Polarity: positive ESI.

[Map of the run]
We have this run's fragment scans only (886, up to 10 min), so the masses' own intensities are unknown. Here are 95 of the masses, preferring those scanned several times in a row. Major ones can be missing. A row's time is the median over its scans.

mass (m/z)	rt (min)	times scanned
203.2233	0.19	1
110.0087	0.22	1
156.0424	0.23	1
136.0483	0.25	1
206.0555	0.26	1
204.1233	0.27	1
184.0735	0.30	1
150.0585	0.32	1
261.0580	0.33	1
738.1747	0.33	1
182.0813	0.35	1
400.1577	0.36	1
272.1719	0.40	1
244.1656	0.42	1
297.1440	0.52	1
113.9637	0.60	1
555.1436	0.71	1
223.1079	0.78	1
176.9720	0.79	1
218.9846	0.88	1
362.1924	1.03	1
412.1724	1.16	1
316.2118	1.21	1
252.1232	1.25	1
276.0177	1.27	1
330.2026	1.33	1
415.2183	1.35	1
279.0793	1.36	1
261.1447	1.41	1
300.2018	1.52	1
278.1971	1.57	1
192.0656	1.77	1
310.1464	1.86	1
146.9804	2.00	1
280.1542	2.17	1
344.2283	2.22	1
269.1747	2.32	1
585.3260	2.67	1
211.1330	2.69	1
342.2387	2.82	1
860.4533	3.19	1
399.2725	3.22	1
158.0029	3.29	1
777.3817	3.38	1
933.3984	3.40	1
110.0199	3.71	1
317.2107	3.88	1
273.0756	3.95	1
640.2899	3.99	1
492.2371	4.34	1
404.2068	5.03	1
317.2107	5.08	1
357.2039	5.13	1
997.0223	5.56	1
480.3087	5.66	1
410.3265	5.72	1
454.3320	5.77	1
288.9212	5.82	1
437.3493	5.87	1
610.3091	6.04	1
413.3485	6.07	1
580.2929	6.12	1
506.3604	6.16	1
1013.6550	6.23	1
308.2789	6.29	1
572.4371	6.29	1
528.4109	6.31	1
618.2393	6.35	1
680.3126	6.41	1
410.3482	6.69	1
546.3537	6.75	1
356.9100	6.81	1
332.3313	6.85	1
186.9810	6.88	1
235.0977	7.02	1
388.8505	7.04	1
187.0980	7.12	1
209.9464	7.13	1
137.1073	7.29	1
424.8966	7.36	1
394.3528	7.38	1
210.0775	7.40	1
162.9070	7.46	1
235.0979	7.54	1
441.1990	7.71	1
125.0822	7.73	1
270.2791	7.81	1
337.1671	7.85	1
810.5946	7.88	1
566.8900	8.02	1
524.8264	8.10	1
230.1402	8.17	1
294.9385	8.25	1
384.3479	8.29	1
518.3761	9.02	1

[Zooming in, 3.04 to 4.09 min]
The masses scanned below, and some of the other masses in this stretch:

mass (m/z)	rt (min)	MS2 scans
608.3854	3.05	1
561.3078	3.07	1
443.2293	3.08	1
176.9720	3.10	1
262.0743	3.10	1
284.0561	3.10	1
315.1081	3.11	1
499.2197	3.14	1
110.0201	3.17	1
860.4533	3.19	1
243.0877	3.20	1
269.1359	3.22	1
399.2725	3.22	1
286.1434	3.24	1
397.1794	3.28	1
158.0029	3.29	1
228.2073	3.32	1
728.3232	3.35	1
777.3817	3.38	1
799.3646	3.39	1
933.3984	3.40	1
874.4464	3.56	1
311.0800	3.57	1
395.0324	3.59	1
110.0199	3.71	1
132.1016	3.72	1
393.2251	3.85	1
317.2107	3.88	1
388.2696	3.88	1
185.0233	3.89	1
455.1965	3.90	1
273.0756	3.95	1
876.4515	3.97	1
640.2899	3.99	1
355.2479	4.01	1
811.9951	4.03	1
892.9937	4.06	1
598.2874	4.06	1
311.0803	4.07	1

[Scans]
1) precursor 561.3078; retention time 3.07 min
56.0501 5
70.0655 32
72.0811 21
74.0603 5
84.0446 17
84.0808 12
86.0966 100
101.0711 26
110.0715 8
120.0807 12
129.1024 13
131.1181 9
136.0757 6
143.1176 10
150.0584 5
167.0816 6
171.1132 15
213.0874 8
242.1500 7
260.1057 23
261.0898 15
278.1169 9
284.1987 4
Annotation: Fragments with one fitting formula: 171.1132 C8H15N2O2+, 167.0816 C8H11N2O2+, 136.0757 C8H10NO+, 131.1181 C6H15N2O+, 129.1024 C6H13N2O+, 120.0807 C8H10N+, 110.0715 C5H8N3+, 101.0711 C4H9N2O+, 86.0966 C5H12N+, 84.0808 C5H10N+, 84.0446 C4H6NO+, 74.0603 C3H8NO+, 72.0811 C4H10N+, 70.0655 C4H8N+. Tentative formulas, best first: C32H41N4O5+, score 0.10.

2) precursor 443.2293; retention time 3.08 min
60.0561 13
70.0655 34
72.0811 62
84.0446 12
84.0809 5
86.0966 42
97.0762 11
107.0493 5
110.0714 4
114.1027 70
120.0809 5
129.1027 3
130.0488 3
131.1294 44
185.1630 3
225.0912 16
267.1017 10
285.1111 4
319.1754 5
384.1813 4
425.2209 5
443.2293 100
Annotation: C23H31N4O5+; most likely C23H30N4O5 as [M+H]+. No structure assigned. Estimated probability 0.96.
Peak assignments: 443.2293 precursor; 384.1813 C22H26NO5+ loss of CH5N3; 267.1017 C17H15O3+; 225.0912 C15H13O2+; 131.1294 C5H15N4+; 129.1027 C6H13N2O+; 120.0809 C8H10N+; 114.1027 C5H12N3+; 110.0714 C5H8N3+; 107.0493 C7H7O+; 97.0762 C5H9N2+; 86.0966 C5H12N+; 84.0809 C5H10N+; 84.0446 C4H6NO+; 72.0811 C4H10N+; 70.0655 C4H8N+

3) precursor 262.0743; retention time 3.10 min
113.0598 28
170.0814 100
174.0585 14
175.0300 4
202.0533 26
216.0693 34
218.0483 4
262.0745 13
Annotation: C10H16NO5S+; most likely C10H15NO5S as [M+H]+. No structure assigned. Another ion of the same compound would help confirm this. Estimated probability 0.84.
Peak assignments: 262.0745 precursor; 218.0483 C8H12NO4S+ loss of C2H4O; 216.0693 C9H14NO3S+ loss of CH2O2; 202.0533 C8H12NO3S+ loss of C2H4O2; 174.0585 C7H12NO2S+ loss of C3H4O3; 170.0814 C8H12NO3+ loss of C2H4O2S; 113.0598 C6H9O2+

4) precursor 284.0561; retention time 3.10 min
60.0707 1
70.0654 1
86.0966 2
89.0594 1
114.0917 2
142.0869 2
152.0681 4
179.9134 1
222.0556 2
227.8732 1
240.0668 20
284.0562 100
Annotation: Comes out with scan 3, and together they fit one molecule, C10H15NO5S, as [M+H]+ there and [M+Na]+ here. That would make the ion C10H15NNaO5S+.
Peak assignments: 284.0562 precursor; 240.0668 C9H15NNaO3S+ loss of CO2; 222.0556 C9H13NNaO2S+ loss of CH2O3; 152.0681 C6H11NNaO2+; 142.0869 C7H12NO2+; 114.0917 C6H12NO+; 89.0594 C4H9O2+; 86.0966 C5H12N+; 70.0654 C4H8N+

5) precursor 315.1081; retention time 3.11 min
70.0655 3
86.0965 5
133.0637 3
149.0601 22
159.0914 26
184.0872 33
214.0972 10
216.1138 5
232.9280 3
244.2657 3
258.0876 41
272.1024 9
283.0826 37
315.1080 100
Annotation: C15H15N4O4+; most likely C15H14N4O4 as [M+H]+. No structure assigned. Estimated probability 0.95.
Peak assignments: 315.1080 precursor; 283.0826 C14H11N4O3+ loss of CH4O; 272.1024 C14H14N3O3+ loss of HNCO; 258.0876 C13H12N3O3+ loss of C2H3NO; 216.1138 C12H14N3O+ loss of C3HNO3; 214.0972 C12H12N3O+; 184.0872 C11H10N3+; 159.0914 C10H11N2+; 149.0601 C9H9O2+; 70.0655 C4H8N+

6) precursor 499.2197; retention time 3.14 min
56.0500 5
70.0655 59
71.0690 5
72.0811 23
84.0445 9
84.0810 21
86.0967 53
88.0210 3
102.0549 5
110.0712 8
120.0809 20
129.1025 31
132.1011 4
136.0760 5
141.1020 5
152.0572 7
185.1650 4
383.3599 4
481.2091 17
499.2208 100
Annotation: Precursor loses H2O to 481.2091. Fragments with one fitting formula: 141.1020 C7H13N2O+, 136.0760 C8H10NO+, 129.1025 C6H13N2O+, 120.0809 C8H10N+, 110.0712 C5H8N3+, 102.0549 C4H8NO2+, 86.0967 C5H12N+, 84.0810 C5H10N+, 84.0445 C4H6NO+, 72.0811 C4H10N+, 70.0655 C4H8N+, 56.0500 C3H6N+. Tentative formulas, best first: C25H31N4O7+, score 0.25.

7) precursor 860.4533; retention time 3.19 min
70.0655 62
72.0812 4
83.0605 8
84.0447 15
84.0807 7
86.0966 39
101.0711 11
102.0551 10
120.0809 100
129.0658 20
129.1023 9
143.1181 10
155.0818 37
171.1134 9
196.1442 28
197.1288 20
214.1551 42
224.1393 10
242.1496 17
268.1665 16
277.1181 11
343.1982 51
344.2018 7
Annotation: Fragments with one fitting formula: 171.1134 C8H15N2O2+, 155.0818 C7H11N2O2+, 143.1181 C7H15N2O+, 129.1023 C6H13N2O+, 129.0658 C5H9N2O2+, 120.0809 C8H10N+, 102.0551 C4H8NO2+, 101.0711 C4H9N2O+, 86.0966 C5H12N+, 84.0807 C5H10N+, 84.0447 C4H6NO+, 83.0605 C4H7N2+, 70.0655 C4H8N+.

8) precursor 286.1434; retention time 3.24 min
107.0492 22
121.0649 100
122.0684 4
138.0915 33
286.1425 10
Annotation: Likely 3-(4-hydroxyphenyl)-N-[2-(4-hydroxyphenyl)ethyl]propanamide, O=C(CCc1ccc(O)cc1)NCCc1ccc(O)cc1 (C17H19NO3, [M+H]+). Estimated probability 0.72.
Ranked candidates for C17H19NO3 [M+H]+: 3-(4-hydroxyphenyl)-N-[2-(4-hydroxyphenyl)ethyl]propanamide, O=C(CCc1ccc(O)cc1)NCCc1ccc(O)cc1, p=72%; something else, p=28%
Peak assignments: 286.1425 precursor; 138.0915 C8H12NO+ from *NCCc1ccc(O)cc1; 121.0649 C8H9O+ from *CCc1ccc(O)cc1; 107.0492 C7H7O+ hydroxybenzyl

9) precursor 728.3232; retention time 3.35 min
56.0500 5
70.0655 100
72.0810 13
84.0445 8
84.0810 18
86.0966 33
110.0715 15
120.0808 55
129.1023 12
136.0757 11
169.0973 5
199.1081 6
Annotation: Fragments with one fitting formula: 136.0757 C8H10NO+, 129.1023 C6H13N2O+, 120.0808 C8H10N+, 110.0715 C5H8N3+, 86.0966 C5H12N+, 84.0810 C5H10N+, 84.0445 C4H6NO+, 72.0810 C4H10N+, 70.0655 C4H8N+, 56.0500 C3H6N+.

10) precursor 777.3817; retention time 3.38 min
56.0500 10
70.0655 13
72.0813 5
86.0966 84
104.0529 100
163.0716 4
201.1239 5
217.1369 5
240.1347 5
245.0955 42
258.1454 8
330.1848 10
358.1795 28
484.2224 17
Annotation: C32H57N8O12S+; most likely C32H56N8O12S as [M+H]+. No structure assigned. Estimated probability 0.77.
Peak assignments: 258.1454 C11H20N3O4+; 240.1347 C11H18N3O3+; 217.1369 C10H21N2OS+; 201.1239 C9H17N2O3+; 163.0716 C5H11N2O4+; 104.0529 C4H10NS+; 86.0966 C5H12N+; 72.0813 C4H10N+; 70.0655 C4H8N+; 56.0500 C3H6N+

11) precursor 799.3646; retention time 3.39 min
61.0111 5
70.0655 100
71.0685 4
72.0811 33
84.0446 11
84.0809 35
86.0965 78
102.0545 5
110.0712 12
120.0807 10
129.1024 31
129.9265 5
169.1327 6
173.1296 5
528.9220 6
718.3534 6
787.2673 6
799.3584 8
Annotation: Comes out with scan 10, and together they fit one molecule, C32H56N8O12S, as [M+H]+ there and [M+Na]+ here. The ion is then C32H56N8NaO12S+.
Peak assignments: 799.3584 precursor; 129.1024 C6H13N2O+; 120.0807 C8H10N+; 110.0712 C5H8N3+; 102.0545 C4H8NO2+; 86.0965 C5H12N+; 84.0809 C5H10N+; 84.0446 C4H6NO+; 72.0811 C4H10N+; 70.0655 C4H8N+; 61.0111 C2H5S+

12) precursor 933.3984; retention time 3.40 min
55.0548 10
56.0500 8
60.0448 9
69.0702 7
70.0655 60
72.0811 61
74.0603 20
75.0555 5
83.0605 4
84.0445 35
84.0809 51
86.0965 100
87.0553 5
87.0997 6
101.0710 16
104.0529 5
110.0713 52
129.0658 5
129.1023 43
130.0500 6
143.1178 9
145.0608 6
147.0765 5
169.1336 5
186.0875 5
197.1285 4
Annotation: Fragments with one fitting formula: 147.0765 C5H11N2O3+, 145.0608 C5H9N2O3+, 143.1178 C7H15N2O+, 130.0500 C5H8NO3+, 129.1023 C6H13N2O+, 110.0713 C5H8N3+, 101.0710 C4H9N2O+, 87.0553 C3H7N2O+, 86.0965 C5H12N+, 84.0809 C5H10N+, 84.0445 C4H6NO+, 75.0555 C2H7N2O+, 74.0603 C3H8NO+, 72.0811 C4H10N+, 70.0655 C4H8N+, 69.0702 C5H9+, 60.0448 C2H6NO+, 56.0500 C3H6N+, 55.0548 C4H7+.

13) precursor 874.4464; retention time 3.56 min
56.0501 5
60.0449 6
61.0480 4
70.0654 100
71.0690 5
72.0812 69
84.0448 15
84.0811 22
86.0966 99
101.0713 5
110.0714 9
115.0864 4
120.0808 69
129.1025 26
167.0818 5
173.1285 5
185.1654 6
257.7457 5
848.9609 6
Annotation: Fragments with one fitting formula: 173.1285 C8H17N2O2+, 167.0818 C8H11N2O2+, 129.1025 C6H13N2O+, 120.0808 C8H10N+, 110.0714 C5H8N3+, 86.0966 C5H12N+, 84.0811 C5H10N+, 84.0448 C4H6NO+, 72.0812 C4H10N+, 70.0654 C4H8N+, 60.0449 C2H6NO+, 56.0501 C3H6N+.

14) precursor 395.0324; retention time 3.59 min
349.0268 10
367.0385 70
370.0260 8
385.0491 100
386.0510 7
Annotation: Precursor loses CO to 367.0385, CH2O2 to 349.0268.

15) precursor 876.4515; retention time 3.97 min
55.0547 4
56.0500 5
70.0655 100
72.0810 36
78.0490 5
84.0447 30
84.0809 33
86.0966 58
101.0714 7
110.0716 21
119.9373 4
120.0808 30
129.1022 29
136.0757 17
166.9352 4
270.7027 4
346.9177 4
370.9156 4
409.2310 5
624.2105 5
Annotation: Fragments with one fitting formula: 136.0757 C8H10NO+, 129.1022 C6H13N2O+, 120.0808 C8H10N+, 110.0716 C5H8N3+, 101.0714 C4H9N2O+, 86.0966 C5H12N+, 84.0809 C5H10N+, 84.0447 C4H6NO+, 72.0810 C4H10N+, 70.0655 C4H8N+.

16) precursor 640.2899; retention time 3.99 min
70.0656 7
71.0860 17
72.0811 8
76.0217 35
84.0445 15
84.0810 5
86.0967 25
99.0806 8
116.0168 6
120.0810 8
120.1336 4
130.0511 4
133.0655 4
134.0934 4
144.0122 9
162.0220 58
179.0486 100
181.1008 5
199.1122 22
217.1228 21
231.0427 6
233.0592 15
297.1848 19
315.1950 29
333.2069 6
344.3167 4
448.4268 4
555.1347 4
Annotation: Best ion formula, uncertain: C30H46N3O10S+. Estimated probability 0.85.
Peak assignments: 333.2069 C20H29O4+; 315.1950 C20H27O3+; 217.1228 C14H17O2+; 199.1122 C14H15O+; 162.0220 C5H8NO3S+; 144.0122 C5H6NO2S+; 134.0934 C4H12N3O2+; 133.0655 C9H9O+; 120.0810 C8H10N+; 116.0168 C4H6NOS+; 99.0806 C6H11O+; 86.0967 C5H12N+; 84.0810 C5H10N+; 84.0445 C4H6NO+; 76.0217 C2H6NS+; 72.0811 C4H10N+; 71.0860 C5H11+; 70.0656 C4H8N+

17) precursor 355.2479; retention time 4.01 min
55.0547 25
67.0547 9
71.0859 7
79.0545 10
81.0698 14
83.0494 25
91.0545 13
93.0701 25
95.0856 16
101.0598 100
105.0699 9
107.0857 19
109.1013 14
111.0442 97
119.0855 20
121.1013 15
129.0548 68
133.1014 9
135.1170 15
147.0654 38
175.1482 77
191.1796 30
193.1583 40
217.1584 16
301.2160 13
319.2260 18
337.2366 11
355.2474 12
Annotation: Ion formula C20H35O5+; adduct and structure open. Estimated probability 0.99.
Ranked candidates for C20H34O5 [M+H]+: CCCCCCC=CC1C(O)CC(O)C1CC(=O)CCCCC(=O)O, p=10%; CCCCCC(O)C=CC1CCC(O)C1CC(=O)CCCCC(=O)O (in silico), p=9%; 6-beta-Prostaglandin I1, CCCCCC(O)C=CC1C(O)CC2OC(CCCCC(=O)O)CC21, p=8%; something else, p=73%
Peak assignments: 355.2474 precursor; 337.2366 C20H33O4+ loss of H2O; 319.2260 C20H31O3+ loss of 2 H2O; 301.2160 C20H29O2+ loss of 3 H2O; 193.1583 C13H21O+; 191.1796 C14H23+; 175.1482 C13H19+; 147.0654 C6H11O4+; 135.1170 C10H15+; 133.1014 C10H13+; 129.0548 C6H9O3+; 121.1013 C9H13+; 119.0855 C9H11+; 111.0442 C6H7O2+; 109.1013 C8H13+; 107.0857 C8H11+; 105.0699 C8H9+; 101.0598 C5H9O2+; 95.0856 C7H11+; 93.0701 C7H9+; 91.0545 C7H7+; 83.0494 C5H7O+; 81.0698 C6H9+; 79.0545 C6H7+; 71.0859 C5H11+; 67.0547 C5H7+; 55.0547 C4H7+

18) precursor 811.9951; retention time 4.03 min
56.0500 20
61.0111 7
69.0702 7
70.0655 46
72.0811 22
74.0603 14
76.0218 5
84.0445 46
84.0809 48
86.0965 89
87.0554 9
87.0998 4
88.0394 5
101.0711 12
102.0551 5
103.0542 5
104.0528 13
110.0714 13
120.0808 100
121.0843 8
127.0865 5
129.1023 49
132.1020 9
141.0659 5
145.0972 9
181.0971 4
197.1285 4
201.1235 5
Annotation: Fragments with one fitting formula: 145.0972 C6H13N2O2+, 132.1020 C6H14NO2+, 129.1023 C6H13N2O+, 120.0808 C8H10N+, 110.0714 C5H8N3+, 102.0551 C4H8NO2+, 101.0711 C4H9N2O+, 87.0554 C3H7N2O+, 86.0965 C5H12N+, 84.0809 C5H10N+, 84.0445 C4H6NO+, 74.0603 C3H8NO+, 72.0811 C4H10N+, 70.0655 C4H8N+, 69.0702 C5H9+, 56.0500 C3H6N+.

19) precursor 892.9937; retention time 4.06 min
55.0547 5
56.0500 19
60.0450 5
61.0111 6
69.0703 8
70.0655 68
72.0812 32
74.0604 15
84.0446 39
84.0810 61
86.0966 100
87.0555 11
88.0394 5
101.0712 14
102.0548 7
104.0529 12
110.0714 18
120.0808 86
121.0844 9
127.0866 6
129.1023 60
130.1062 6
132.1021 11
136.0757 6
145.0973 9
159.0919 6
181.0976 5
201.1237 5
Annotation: Fragments with one fitting formula: 159.0919 C10H11N2+, 145.0973 C6H13N2O2+, 136.0757 C8H10NO+, 132.1021 C6H14NO2+, 129.1023 C6H13N2O+, 127.0866 C6H11N2O+, 120.0808 C8H10N+, 110.0714 C5H8N3+, 102.0548 C4H8NO2+, 101.0712 C4H9N2O+, 88.0394 C3H6NO2+, 87.0555 C3H7N2O+, 86.0966 C5H12N+, 84.0810 C5H10N+, 84.0446 C4H6NO+, 74.0604 C3H8NO+, 72.0812 C4H10N+, 70.0655 C4H8N+, 69.0703 C5H9+, 60.0450 C2H6NO+, 56.0500 C3H6N+.

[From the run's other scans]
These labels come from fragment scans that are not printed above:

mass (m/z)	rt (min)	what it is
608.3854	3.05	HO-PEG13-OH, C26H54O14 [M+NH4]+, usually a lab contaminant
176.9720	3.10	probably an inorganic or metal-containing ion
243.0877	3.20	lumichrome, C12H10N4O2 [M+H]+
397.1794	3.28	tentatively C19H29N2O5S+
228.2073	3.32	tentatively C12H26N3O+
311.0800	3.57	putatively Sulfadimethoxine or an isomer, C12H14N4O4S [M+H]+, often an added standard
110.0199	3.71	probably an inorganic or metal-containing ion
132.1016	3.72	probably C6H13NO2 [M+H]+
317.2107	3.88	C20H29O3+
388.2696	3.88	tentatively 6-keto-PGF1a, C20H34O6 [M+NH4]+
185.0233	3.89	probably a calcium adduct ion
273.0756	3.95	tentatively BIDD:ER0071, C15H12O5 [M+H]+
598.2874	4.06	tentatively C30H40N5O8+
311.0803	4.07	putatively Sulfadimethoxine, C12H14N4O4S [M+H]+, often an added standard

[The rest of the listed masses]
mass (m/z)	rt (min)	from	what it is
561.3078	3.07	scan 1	unlabelled
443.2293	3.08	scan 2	probably C23H30N4O5 [M+H]+
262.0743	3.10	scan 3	probably C10H15NO5S [M+H]+
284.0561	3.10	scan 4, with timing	probably [M+Na]+ of the molecule that gives 262.0743 (C10H15NO5S)
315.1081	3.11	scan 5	probably C15H14N4O4 [M+H]+
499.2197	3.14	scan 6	unlabelled
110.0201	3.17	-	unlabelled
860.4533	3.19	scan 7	unlabelled
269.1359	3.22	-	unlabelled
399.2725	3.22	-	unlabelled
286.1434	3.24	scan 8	likely 3-(4-hydroxyphenyl)-N-[2-(4-hydroxyphenyl)ethyl]propanamide, C17H19NO3 [M+H]+
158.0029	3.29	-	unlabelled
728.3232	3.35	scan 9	unlabelled
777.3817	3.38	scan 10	probably C32H56N8O12S [M+H]+
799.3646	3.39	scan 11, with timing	probably [M+Na]+ of the molecule that gives 777.3817 (C32H56N8O12S)
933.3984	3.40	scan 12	unlabelled
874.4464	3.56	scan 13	unlabelled
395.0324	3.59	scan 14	unlabelled
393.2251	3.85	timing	probably [M+Na]+ of the molecule that gives 388.2696 (tentatively 6-keto-PGF1a)
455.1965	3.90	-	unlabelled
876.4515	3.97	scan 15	unlabelled
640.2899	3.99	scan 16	tentatively C30H46N3O10S+
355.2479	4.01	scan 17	C20H35O5+
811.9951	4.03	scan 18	unlabelled
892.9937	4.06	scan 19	unlabelled

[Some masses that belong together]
- At 3.10 min, 2 masses probably come from one molecule, C10H15NO5S: 262.0743 [M+H]+ and 284.0561 [M+Na]+.
- At 3.38 min, 2 masses probably come from one molecule, C32H56N8O12S: 777.3817 [M+H]+ and 799.3646 [M+Na]+.
- At 3.88 min, 2 masses probably come from one molecule, tentatively 6-keto-PGF1a (C20H34O6): 388.2696 [M+NH4]+ and 393.2251 [M+Na]+.